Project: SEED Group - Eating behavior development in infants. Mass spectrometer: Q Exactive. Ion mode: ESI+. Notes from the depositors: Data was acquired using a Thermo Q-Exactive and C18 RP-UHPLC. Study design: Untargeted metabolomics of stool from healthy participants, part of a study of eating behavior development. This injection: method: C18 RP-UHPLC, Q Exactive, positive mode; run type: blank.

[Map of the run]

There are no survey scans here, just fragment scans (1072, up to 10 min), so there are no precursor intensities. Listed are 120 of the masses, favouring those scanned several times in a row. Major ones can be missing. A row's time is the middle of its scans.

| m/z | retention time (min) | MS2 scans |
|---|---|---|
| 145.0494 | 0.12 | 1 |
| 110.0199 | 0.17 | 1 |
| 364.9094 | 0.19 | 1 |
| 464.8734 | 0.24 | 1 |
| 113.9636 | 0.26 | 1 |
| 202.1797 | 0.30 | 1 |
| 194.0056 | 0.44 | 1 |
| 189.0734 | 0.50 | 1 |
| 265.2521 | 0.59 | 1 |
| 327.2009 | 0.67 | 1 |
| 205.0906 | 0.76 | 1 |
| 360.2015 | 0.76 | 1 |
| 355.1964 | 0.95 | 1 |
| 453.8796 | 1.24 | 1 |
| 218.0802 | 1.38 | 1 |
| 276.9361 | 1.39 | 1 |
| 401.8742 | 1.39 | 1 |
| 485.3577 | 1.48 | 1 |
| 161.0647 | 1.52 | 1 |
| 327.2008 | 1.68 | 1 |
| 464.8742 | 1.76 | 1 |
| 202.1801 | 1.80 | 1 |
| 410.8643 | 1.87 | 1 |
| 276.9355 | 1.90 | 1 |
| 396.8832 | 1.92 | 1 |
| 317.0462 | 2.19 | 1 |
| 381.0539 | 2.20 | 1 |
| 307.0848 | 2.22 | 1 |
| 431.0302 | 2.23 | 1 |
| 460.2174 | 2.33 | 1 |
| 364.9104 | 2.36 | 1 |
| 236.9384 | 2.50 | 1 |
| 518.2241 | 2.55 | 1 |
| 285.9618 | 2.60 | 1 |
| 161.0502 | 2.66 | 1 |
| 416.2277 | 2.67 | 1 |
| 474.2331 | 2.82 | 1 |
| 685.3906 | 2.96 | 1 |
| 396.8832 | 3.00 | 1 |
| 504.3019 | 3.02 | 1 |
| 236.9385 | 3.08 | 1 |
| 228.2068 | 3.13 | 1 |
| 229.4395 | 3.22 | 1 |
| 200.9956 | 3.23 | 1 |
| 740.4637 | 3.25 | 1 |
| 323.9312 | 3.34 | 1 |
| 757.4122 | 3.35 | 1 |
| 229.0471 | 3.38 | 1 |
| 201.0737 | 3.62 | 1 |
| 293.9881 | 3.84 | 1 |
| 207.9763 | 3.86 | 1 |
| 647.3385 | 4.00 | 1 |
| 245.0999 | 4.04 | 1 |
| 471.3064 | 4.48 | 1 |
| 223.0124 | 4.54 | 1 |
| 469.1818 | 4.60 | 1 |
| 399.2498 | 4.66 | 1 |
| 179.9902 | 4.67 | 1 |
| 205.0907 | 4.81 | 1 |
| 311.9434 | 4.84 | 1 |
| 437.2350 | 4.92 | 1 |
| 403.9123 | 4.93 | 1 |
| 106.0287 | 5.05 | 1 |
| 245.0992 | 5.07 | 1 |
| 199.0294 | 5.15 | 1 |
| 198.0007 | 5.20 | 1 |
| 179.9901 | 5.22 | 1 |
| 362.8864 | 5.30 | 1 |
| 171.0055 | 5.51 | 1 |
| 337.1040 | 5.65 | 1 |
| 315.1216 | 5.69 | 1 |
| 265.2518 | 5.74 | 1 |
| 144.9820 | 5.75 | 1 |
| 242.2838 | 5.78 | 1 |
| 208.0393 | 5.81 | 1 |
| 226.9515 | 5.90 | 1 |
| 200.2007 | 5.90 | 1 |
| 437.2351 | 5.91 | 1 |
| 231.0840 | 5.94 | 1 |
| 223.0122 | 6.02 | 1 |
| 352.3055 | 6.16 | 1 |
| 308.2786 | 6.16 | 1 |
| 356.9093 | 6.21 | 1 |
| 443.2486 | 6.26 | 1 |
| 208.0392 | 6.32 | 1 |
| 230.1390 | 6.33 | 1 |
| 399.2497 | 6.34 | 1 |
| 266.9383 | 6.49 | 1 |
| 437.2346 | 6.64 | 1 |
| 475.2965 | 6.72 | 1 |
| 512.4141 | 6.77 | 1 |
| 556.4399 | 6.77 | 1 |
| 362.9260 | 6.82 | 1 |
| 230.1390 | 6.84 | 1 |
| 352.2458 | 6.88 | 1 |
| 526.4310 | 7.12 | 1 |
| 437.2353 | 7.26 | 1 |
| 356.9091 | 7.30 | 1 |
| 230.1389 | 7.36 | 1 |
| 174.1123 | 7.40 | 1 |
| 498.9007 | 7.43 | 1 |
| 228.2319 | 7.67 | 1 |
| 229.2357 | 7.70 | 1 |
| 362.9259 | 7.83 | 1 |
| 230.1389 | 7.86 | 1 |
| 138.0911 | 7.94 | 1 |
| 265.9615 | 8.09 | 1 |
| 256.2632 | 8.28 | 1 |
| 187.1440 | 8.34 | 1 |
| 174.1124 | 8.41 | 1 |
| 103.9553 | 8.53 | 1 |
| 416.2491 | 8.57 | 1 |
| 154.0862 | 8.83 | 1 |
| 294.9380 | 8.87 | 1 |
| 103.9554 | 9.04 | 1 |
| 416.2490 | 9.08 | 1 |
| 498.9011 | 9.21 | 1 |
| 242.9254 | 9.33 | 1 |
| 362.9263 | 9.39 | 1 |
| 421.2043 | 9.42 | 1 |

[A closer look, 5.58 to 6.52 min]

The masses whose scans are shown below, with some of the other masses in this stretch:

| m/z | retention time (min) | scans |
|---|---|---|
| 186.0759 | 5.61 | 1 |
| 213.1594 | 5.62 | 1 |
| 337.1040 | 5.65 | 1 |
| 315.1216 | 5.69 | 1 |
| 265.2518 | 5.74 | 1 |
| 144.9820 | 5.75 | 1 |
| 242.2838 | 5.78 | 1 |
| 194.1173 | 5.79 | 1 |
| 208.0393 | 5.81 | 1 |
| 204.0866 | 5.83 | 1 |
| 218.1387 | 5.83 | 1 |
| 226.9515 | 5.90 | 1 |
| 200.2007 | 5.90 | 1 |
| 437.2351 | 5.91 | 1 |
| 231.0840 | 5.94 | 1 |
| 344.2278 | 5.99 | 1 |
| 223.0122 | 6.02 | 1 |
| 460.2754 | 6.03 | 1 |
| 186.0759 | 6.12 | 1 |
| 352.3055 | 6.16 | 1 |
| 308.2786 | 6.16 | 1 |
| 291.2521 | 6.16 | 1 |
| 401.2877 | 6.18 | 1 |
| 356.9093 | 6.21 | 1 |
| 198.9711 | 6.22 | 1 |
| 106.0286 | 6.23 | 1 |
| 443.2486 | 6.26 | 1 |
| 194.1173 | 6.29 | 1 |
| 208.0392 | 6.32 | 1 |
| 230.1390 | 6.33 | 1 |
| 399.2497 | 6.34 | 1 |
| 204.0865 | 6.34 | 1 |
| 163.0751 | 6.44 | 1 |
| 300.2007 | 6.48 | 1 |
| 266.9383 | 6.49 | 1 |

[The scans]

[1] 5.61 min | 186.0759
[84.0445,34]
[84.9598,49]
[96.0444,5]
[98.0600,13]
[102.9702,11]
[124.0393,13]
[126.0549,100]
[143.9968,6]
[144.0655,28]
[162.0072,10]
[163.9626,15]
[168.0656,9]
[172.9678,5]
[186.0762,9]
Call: Composition C8H12NO4+; not identified further. (p = 1.00).
Annotated peaks: 84.0445 = C4H6NO+ loss of C4H6O3 | 96.0444 = C5H6NO+ loss of C3H6O3 | 98.0600 = C5H8NO+ loss of C3H4O3 | 124.0393 = C6H6NO2+ loss of C2H6O2 | 126.0549 = C6H8NO2+ loss of C2H4O2 | 144.0655 = C6H10NO3+ loss of C2H2O | 168.0656 = C8H10NO3+ loss of H2O | 186.0762 = C8H12NO4+ (precursor)
Possible structures for C8H13NO5 [M+H-H2O]+ (probability): 16% CC(=O)NC1C2OCC(O2)C(O)C1O | 84% something else

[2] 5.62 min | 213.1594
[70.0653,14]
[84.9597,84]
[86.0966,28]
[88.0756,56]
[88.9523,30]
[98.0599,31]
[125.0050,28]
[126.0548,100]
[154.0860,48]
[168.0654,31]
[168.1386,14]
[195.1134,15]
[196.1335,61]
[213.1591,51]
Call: Composition C11H21N2O2+; not identified further. (p = 0.96).
Annotated peaks: 70.0653 = C4H8N+ loss of C7H13NO2 | 86.0966 = C5H12N+ loss of C6H9NO2 | 88.0756 = C4H10NO+ loss of C7H11NO | 98.0599 = C5H8NO+ loss of C6H13NO | 126.0548 = C6H8NO2+ loss of C5H13N | 154.0860 = C8H12NO2+ loss of C3H9N | 168.1386 = C10H18NO+ loss of CH3NO | 196.1335 = C11H18NO2+ loss of NH3 | 213.1591 = C11H21N2O2+ (precursor)

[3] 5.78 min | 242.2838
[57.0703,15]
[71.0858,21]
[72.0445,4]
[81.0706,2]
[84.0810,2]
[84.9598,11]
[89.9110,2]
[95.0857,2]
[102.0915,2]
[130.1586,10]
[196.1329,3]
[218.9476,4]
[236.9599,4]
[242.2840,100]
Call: Composition C16H36N+; not identified further. (p = 1.00). Class: Organonitrogen compounds.
Annotated peaks: 57.0703 = C4H9+ loss of C12H27N | 71.0858 = C5H11+ loss of C11H25N | 130.1586 = C8H20N+ loss of C8H16 | 242.2840 = C16H36N+ (precursor)

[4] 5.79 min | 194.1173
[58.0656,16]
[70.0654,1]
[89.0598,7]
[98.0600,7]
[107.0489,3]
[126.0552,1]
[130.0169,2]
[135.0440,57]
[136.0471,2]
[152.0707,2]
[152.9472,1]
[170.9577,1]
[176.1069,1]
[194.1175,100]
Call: Composition C11H16NO2+; not identified further. (p = 0.99).
Annotated peaks: 58.0656 = C3H8N+ loss of C8H8O2 | 98.0600 = C5H8NO+ loss of C6H8O | 107.0489 = C7H7O+ loss of C4H9NO | 135.0440 = C8H7O2+ loss of C3H9N | 194.1175 = C11H16NO2+ (precursor)
Possible structures for C11H16NO2 [M]+ (probability): 6% C[N+](C)(C)CC(=O)c1ccc(O)cc1 (in silico) | 4% (4-carboxyphenyl)methyl-trimethylazanium, C[N+](C)(C)Cc1ccc(C(=O)O)cc1 | 90% something else

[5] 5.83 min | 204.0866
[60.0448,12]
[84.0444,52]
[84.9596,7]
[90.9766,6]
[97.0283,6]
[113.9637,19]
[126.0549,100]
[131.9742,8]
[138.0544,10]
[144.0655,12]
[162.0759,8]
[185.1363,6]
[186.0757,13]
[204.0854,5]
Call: Composition C8H14NO5+; not identified further. (p = 1.00). Class: Organooxygen compounds.
Annotated peaks: 60.0448 = C2H6NO+ loss of C6H8O4 | 84.0444 = C4H6NO+ loss of C4H8O4 | 97.0283 = C5H5O2+ loss of C3H9NO3 | 126.0549 = C6H8NO2+ loss of C2H6O3 | 138.0544 = C7H8NO2+ | 144.0655 = C6H10NO3+ loss of C2H4O2 | 162.0759 = C6H12NO4+ loss of C2H2O | 186.0757 = C8H12NO4+ loss of H2O | 204.0854 = C8H14NO5+ (precursor)

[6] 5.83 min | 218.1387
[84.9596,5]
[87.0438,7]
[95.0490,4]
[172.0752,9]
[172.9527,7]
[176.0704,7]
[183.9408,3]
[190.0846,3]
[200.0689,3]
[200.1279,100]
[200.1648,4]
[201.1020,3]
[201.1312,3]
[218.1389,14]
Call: Composition C10H20NO4+; not identified further. (p = 1.00).
Annotated peaks: 87.0438 = C4H7O2+ loss of C6H13NO2 | 200.1279 = C10H18NO3+ loss of H2O | 218.1389 = C10H20NO4+ (precursor)

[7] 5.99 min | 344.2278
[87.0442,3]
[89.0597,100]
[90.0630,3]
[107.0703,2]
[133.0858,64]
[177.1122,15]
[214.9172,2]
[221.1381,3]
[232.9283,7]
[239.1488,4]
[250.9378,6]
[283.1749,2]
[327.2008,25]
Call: Best structure, with high confidence: heptaethylene glycol, OCCOCCOCCOCCOCCOCCOCCO (C14H30O8, [M+NH4]+). (p = 0.96). Class: Organooxygen compounds.
Annotated peaks: 89.0597 = C4H9O2+ | 133.0858 = C6H13O3+ | 177.1122 = C8H17O4+ | 239.1488 = C10H23O6+ loss of C4H11NO2 | 327.2008 = C14H31O8+ loss of NH3
Possible structures for C14H30O8 [M+NH4]+ (probability): 96% heptaethylene glycol, OCCOCCOCCOCCOCCOCCOCCO | 4% something else

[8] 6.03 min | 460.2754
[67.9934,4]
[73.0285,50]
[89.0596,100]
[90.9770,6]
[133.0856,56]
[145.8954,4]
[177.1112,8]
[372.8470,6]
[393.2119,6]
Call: Likely formula C19H38O11 ([M+NH4]+, ion C19H42NO11+). (p = 0.95). Class: Carboxylic acids and derivatives.
Annotated peaks: 73.0285 = C3H5O2+ | 89.0596 = C4H9O2+ | 133.0856 = C6H13O3+ | 177.1112 = C8H17O4+ | 393.2119 = C18H33O9+
Possible structures for C19H38O11 [M+NH4]+ (probability): 21% O=COCCOCCOCCOCCOCCOCCOCCOCCOCCO (in silico) | 79% something else

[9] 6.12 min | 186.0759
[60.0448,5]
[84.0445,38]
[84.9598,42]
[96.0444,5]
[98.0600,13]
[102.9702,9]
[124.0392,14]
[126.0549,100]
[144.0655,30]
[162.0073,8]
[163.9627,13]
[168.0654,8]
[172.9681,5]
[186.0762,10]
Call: Composition C8H12NO4+; not identified further. (p = 1.00).
Annotated peaks: 60.0448 = C2H6NO+ loss of C6H6O3 | 84.0445 = C4H6NO+ loss of C4H6O3 | 96.0444 = C5H6NO+ loss of C3H6O3 | 98.0600 = C5H8NO+ loss of C3H4O3 | 124.0392 = C6H6NO2+ loss of C2H6O2 | 126.0549 = C6H8NO2+ loss of C2H4O2 | 144.0655 = C6H10NO3+ loss of C2H2O | 168.0654 = C8H10NO3+ loss of H2O | 186.0762 = C8H12NO4+ (precursor)
Possible structures (probability): 6% CC(=O)NC1C2OCC(O2)C(O)C1O as [M+H-H2O]+ | 5% N-acetylglucosamine, CC(=O)NC1C(O)OC(CO)C(O)C1O as [M+H-2H2O]+ | 3% CC(=O)NC1=CC(O)C(CO)OC1O as [M+H-H2O]+ | 86% something else

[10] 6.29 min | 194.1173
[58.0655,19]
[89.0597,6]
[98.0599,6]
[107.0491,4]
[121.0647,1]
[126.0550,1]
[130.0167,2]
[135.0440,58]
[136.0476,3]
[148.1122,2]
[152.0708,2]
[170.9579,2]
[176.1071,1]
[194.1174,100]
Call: Composition C11H16NO2+; not identified further. (p = 0.99).
Annotated peaks: 58.0655 = C3H8N+ loss of C8H8O2 | 98.0599 = C5H8NO+ loss of C6H8O | 107.0491 = C7H7O+ loss of C4H9NO | 135.0440 = C8H7O2+ loss of C3H9N | 194.1174 = C11H16NO2+ (precursor)
Possible structures for C11H16NO2 [M]+ (probability): 6% C[N+](C)(C)CC(=O)c1ccc(O)cc1 (in silico) | 4% (4-carboxyphenyl)methyl-trimethylazanium, C[N+](C)(C)Cc1ccc(C(=O)O)cc1 | 90% something else

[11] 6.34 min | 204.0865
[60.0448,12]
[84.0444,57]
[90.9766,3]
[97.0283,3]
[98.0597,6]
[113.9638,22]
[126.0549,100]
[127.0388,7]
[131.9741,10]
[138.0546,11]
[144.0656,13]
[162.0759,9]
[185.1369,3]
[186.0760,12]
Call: Composition C8H14NO5+; not identified further. (p = 1.00). Class: Organooxygen compounds.
Annotated peaks: 60.0448 = C2H6NO+ loss of C6H8O4 | 84.0444 = C4H6NO+ loss of C4H8O4 | 98.0597 = C5H8NO+ loss of C3H6O4 | 126.0549 = C6H8NO2+ loss of C2H6O3 | 127.0388 = C6H7O3+ loss of C2H7NO2 | 138.0546 = C7H8NO2+ | 144.0656 = C6H10NO3+ loss of C2H4O2 | 162.0759 = C6H12NO4+ loss of C2H2O | 186.0760 = C8H12NO4+ loss of H2O

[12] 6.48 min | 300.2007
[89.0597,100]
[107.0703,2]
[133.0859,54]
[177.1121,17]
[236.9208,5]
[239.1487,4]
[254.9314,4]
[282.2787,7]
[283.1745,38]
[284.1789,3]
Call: Best structure, with high confidence: Hexaethylene glycol, OCCOCCOCCOCCOCCOCCO (C12H26O7, [M+NH4]+). (p = 0.94). Class: Organooxygen compounds.
Annotated peaks: 89.0597 = C4H9O2+ | 133.0859 = C6H13O3+ | 239.1487 = C10H23O6+ loss of C2H7NO | 283.1745 = C12H27O7+ loss of NH3
Possible structures for C12H26O7 [M+NH4]+ (probability): 94% Hexaethylene glycol, OCCOCCOCCOCCOCCOCCO | 6% something else

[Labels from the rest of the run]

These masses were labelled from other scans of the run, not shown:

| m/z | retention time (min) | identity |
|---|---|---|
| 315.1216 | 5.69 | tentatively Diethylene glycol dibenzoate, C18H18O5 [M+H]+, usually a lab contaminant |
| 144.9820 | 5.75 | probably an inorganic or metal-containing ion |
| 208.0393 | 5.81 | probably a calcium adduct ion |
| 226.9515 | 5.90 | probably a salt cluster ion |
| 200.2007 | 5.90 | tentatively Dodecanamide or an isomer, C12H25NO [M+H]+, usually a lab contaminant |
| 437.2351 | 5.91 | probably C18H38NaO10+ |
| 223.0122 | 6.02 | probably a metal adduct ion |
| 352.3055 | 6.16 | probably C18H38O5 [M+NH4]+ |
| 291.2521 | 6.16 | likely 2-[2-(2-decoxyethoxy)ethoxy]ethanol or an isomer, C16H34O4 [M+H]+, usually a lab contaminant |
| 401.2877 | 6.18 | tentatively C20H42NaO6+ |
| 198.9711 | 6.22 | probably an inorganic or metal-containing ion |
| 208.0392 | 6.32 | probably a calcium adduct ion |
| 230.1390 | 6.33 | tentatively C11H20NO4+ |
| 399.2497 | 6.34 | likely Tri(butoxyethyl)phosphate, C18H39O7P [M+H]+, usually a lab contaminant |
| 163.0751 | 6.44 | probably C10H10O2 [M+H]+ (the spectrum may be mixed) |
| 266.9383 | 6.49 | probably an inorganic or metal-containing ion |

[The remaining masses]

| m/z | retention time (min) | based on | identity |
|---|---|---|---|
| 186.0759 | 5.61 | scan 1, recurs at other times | C8H12NO4+ (perhaps background, or a peak's tail) |
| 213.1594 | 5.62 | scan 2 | C11H21N2O2+ |
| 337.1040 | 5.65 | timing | probably [M+Na]+ of the molecule that gives 315.1216 (tentatively Diethylene glycol dibenzoate), usually a lab contaminant |
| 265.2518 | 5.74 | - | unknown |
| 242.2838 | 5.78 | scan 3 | C16H36N+ |
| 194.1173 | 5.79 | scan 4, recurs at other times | C11H16NO2+ (perhaps background, or a peak's tail) |
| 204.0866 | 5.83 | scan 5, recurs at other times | C8H14NO5+ (perhaps background, or a peak's tail) |
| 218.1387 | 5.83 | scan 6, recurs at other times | C10H20NO4+ (perhaps background, or a peak's tail) |
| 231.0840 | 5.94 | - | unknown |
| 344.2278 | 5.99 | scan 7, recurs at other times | heptaethylene glycol, C14H30O8 [M+NH4]+, usually a lab contaminant (perhaps background, or a peak's tail) |
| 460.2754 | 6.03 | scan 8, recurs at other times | probably C19H38O11 [M+NH4]+ (perhaps background, or a peak's tail) |
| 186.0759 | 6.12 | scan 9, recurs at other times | C8H12NO4+ (perhaps background, or a peak's tail) |
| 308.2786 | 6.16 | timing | probably [M+NH4]+ of the molecule that gives 291.2521 (likely 2-[2-(2-decoxyethoxy)ethoxy]ethanol or an isomer), usually a lab contaminant |
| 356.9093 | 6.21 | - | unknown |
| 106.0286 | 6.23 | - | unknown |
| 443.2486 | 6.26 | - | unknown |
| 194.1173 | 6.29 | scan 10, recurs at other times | C11H16NO2+ (perhaps background, or a peak's tail) |
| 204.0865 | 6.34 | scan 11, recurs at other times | C8H14NO5+ (perhaps background, or a peak's tail) |
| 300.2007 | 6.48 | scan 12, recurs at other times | Hexaethylene glycol, C12H26O7 [M+NH4]+, usually a lab contaminant (perhaps background, or a peak's tail) |

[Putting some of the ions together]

- At 5.69 min, 2 masses probably come from one molecule, tentatively Diethylene glycol dibenzoate (C18H18O5), usually a lab contaminant: 315.1216 [M+H]+ and 337.1040 [M+Na]+.
- At 6.16 min, 2 masses probably come from one molecule, likely 2-[2-(2-decoxyethoxy)ethoxy]ethanol or an isomer (C16H34O4), usually a lab contaminant: 291.2521 [M+H]+ and 308.2786 [M+NH4]+.